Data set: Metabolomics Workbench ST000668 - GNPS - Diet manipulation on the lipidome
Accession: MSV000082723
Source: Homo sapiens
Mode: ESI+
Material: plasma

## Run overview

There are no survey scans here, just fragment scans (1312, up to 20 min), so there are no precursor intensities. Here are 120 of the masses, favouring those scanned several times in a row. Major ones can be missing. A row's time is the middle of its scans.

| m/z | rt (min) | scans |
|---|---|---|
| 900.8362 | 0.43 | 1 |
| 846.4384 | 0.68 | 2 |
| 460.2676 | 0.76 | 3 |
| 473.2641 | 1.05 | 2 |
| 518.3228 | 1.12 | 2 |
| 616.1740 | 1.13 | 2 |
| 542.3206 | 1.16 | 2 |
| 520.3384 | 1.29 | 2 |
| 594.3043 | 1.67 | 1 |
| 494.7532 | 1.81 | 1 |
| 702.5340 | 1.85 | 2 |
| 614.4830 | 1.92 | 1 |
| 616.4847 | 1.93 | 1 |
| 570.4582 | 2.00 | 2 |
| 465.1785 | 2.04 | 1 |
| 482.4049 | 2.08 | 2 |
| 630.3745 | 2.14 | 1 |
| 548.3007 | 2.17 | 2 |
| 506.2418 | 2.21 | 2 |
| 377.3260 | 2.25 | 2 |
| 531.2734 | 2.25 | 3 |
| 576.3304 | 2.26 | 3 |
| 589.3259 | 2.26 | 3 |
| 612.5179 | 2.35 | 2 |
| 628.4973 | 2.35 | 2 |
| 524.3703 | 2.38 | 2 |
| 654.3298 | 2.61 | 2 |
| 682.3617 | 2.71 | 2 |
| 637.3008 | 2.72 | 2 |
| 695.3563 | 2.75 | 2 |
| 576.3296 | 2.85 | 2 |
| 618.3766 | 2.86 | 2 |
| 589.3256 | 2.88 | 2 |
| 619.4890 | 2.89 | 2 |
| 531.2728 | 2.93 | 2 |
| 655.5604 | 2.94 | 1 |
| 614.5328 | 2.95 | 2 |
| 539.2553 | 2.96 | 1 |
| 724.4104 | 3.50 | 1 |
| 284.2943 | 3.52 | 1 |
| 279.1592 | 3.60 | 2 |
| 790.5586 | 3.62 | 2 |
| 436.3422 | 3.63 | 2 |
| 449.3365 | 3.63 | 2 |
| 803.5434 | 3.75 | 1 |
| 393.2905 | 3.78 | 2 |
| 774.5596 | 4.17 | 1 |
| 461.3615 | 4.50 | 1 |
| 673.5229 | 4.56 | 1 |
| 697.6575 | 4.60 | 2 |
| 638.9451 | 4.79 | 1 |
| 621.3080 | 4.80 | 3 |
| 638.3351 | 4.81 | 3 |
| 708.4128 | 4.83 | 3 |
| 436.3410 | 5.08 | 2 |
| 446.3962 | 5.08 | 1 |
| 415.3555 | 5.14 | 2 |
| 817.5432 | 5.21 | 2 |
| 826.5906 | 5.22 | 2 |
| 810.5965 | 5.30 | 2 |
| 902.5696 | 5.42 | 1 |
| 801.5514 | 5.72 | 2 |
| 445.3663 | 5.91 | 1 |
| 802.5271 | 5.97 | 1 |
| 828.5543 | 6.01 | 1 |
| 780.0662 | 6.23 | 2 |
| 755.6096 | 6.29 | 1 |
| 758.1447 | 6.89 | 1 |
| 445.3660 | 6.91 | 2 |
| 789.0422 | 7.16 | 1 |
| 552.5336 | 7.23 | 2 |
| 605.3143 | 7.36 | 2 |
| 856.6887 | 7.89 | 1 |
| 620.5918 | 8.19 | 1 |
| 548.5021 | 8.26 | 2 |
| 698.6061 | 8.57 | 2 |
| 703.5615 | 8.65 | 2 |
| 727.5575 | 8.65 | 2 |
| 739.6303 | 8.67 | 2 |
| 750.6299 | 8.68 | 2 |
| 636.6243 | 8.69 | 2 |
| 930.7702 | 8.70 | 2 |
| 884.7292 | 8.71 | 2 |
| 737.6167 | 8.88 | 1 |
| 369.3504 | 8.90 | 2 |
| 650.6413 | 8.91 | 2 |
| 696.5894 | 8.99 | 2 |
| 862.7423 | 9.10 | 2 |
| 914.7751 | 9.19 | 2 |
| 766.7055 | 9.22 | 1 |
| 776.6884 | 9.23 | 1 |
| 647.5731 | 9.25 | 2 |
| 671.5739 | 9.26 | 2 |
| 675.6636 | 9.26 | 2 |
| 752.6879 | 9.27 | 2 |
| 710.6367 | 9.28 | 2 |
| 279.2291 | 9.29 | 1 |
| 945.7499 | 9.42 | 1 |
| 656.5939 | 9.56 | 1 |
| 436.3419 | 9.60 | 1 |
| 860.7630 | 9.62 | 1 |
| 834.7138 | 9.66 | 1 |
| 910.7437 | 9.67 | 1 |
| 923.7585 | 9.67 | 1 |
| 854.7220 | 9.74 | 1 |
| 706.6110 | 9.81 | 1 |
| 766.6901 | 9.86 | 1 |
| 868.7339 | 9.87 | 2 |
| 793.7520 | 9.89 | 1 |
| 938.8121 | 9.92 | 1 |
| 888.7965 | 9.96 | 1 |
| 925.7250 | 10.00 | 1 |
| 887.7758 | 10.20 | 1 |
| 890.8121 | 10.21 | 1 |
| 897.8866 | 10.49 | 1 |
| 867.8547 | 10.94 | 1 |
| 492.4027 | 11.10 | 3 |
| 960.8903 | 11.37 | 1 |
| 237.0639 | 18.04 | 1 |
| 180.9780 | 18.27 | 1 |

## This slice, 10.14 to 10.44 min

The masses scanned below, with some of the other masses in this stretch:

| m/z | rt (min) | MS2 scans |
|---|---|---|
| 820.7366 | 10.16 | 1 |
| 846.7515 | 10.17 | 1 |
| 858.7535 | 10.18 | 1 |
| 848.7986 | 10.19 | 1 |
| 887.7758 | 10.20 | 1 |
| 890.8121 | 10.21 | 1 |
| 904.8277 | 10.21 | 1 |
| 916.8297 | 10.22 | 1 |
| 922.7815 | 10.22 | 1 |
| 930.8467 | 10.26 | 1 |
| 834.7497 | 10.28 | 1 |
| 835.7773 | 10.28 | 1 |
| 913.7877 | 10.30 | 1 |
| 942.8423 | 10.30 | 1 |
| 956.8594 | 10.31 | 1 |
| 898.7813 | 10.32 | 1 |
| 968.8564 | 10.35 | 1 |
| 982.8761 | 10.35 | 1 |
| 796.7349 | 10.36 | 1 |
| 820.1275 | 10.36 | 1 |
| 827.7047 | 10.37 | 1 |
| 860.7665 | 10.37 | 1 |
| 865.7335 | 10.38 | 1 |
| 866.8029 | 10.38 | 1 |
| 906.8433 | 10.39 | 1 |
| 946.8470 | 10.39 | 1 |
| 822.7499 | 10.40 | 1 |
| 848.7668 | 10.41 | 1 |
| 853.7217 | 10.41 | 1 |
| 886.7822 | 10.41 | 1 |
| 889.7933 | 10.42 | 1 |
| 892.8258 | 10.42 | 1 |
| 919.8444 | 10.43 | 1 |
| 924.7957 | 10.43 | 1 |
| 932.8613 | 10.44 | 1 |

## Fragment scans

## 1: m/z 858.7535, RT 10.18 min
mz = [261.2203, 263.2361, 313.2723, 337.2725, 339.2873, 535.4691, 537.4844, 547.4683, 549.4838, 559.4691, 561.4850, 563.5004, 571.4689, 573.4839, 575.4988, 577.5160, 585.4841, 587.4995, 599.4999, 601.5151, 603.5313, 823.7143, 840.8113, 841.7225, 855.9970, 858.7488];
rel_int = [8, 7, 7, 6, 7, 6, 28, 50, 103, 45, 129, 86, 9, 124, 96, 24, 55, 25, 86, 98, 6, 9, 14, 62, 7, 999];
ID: Assigned product ions: 601.5151 C39H69O4+, 599.4999 C39H67O4+, 573.4839 C37H65O4+, 561.4850 C36H65O4+. Level 3: TG 51:4 | C54H96O6 | [M+NH4]+.

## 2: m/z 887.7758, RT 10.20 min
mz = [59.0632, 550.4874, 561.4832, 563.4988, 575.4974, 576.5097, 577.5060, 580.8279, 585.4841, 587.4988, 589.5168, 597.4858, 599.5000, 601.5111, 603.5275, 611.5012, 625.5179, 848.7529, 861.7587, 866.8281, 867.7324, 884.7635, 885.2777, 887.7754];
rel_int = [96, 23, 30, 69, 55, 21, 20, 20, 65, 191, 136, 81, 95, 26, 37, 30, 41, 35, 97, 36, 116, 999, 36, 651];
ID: Ion formula C55H103N2O6+; adduct and structure open. Another ion of the same compound would help confirm this.

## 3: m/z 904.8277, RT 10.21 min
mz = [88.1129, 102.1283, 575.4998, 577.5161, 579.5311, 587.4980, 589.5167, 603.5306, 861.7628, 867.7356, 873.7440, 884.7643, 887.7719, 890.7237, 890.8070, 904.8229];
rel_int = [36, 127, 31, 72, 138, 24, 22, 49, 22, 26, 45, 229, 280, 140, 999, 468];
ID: Best ion formula, uncertain: C57H110NO6+. This scan alone may not settle the call. Much of the strong signal is not assigned to this ion.

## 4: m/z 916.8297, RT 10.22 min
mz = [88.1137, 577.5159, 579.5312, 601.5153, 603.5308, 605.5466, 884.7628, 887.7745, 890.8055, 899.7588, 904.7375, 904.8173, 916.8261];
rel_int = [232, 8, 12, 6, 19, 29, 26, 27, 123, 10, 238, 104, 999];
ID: Best ion formula, uncertain: C58H110NO6+. This scan alone may not settle the call.

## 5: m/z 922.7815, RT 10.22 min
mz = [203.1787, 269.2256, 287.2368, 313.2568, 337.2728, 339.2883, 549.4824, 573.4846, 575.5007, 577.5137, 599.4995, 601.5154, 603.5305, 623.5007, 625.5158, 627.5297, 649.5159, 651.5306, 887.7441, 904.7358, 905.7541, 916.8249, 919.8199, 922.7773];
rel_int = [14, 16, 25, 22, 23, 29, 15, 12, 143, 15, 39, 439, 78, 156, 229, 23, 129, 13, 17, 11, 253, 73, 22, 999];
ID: Level 3: TG 56:7 | C59H100O6 | [M+NH4]+.

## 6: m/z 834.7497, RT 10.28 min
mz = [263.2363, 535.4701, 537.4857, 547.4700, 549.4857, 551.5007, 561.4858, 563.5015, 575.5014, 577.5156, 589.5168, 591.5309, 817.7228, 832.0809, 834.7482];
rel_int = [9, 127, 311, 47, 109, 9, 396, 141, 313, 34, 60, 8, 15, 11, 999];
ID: Level 3: TG 49:2 | C52H96O6 | [M+NH4]+.

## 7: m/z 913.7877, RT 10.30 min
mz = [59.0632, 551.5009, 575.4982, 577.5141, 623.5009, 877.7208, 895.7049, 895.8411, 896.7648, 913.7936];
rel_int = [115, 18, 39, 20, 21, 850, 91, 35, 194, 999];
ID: Losses from the precursor: NH3 to 896.7648. Best ion formula, uncertain: C57H105N2O6+. Another ion of the same compound would help confirm this.

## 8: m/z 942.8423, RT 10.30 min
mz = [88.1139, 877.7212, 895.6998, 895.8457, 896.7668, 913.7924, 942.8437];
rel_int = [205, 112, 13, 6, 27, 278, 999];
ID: Best ion formula, uncertain: C60H112NO6+. This scan alone may not settle the call.

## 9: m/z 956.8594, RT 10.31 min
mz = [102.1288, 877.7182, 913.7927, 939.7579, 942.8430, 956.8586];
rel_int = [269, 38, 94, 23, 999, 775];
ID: Best ion formula, uncertain: C61H114NO6+. This scan alone may not settle the call.

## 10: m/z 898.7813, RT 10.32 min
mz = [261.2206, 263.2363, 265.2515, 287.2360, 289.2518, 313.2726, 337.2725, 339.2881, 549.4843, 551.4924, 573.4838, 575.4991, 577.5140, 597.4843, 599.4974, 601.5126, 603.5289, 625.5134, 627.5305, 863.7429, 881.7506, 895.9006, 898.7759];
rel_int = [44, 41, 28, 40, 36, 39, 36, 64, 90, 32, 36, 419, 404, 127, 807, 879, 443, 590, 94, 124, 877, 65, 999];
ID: Fragments: 863.7429 C57H99O5+, 597.4843 C39H65O4+. Formula only (level 4): ion C57H104NO6+; adduct uncertain.

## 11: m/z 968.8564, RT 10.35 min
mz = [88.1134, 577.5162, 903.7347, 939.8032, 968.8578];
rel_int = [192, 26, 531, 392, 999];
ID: Best ion formula, uncertain: C62H114NO6+. This scan alone may not settle the call.

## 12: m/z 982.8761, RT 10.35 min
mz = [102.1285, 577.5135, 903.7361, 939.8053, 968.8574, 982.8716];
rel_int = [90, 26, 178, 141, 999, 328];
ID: Best ion formula, uncertain: C63H116NO6+.

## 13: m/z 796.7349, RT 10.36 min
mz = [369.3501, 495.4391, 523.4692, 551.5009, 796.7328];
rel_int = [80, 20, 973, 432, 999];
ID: Assigned product ions: 551.5009 C35H67O4+, 523.4692 C33H63O4+, 369.3501 C27H45+. Lipid: TG 46:0 (C49H94O6, [M+NH4]+). Only the total of carbons and double bonds is known.

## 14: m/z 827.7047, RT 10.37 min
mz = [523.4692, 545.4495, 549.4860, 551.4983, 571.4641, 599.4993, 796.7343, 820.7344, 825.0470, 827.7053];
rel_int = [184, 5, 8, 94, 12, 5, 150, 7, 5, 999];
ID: Best ion formula, uncertain: C51H96NaO6+.

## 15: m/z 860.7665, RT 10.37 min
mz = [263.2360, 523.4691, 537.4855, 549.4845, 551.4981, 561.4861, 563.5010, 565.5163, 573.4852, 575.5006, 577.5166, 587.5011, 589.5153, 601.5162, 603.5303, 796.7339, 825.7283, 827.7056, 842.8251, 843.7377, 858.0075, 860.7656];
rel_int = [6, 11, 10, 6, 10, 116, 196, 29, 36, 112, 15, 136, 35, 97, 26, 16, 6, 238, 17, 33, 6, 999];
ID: Assigned ions: 587.5011 C38H67O4+, 563.5010 C36H67O4+, 561.4861 C36H65O4+. Level 3: TG 51:3 | C54H98O6 | [M+NH4]+. Only the total of carbons and double bonds is known.

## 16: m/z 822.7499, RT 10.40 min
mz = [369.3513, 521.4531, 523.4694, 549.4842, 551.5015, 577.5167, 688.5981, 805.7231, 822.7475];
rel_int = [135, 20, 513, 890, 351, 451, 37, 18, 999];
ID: triacylglycerol; TG 48:1; C51H96O6; [M+NH4]+.

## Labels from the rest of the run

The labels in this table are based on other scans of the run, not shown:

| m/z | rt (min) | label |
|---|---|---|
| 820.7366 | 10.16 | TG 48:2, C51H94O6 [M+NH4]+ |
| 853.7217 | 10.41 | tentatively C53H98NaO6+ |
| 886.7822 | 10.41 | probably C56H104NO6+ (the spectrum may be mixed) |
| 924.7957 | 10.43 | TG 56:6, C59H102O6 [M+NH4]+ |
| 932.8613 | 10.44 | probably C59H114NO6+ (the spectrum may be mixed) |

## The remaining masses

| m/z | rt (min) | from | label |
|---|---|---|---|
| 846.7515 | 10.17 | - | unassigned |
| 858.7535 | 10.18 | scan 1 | TG 51:4, C54H96O6 [M+NH4]+ |
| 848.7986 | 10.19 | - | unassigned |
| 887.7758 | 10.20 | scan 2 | probably C55H103N2O6+ |
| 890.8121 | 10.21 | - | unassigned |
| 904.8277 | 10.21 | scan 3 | tentatively C57H110NO6+ (the spectrum may be mixed) |
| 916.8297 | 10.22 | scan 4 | tentatively C58H110NO6+ |
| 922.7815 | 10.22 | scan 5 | TG 56:7, C59H100O6 [M+NH4]+ |
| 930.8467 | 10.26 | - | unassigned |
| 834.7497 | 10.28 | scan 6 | TG 49:2, C52H96O6 [M+NH4]+ |
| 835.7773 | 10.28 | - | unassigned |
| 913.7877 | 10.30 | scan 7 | tentatively C57H105N2O6+ |
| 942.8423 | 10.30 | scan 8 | tentatively C60H112NO6+ |
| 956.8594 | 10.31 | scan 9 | tentatively C61H114NO6+ |
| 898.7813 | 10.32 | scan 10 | C57H104NO6+ |
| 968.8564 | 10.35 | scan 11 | tentatively C62H114NO6+ |
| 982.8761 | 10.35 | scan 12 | tentatively C63H116NO6+ |
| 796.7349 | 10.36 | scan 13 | TG 46:0, C49H94O6 [M+NH4]+ |
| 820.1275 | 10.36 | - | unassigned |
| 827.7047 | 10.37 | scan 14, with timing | probably [M+Na]+ of the molecule that gives 822.7499 (TG 48:1) |
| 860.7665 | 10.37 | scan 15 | TG 51:3, C54H98O6 [M+NH4]+ |
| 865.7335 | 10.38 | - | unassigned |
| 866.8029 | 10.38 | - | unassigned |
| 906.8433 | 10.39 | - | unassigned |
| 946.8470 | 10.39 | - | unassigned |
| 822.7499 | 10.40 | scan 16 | TG 48:1, C51H96O6 [M+NH4]+ |
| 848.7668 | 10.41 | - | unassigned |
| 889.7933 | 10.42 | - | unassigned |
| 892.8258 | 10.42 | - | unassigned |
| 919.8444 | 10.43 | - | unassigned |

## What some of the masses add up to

- At 10.40 min, 2 masses probably come from one molecule, TG 48:1 (C51H96O6): 822.7499 [M+NH4]+ and 827.7047 [M+Na]+.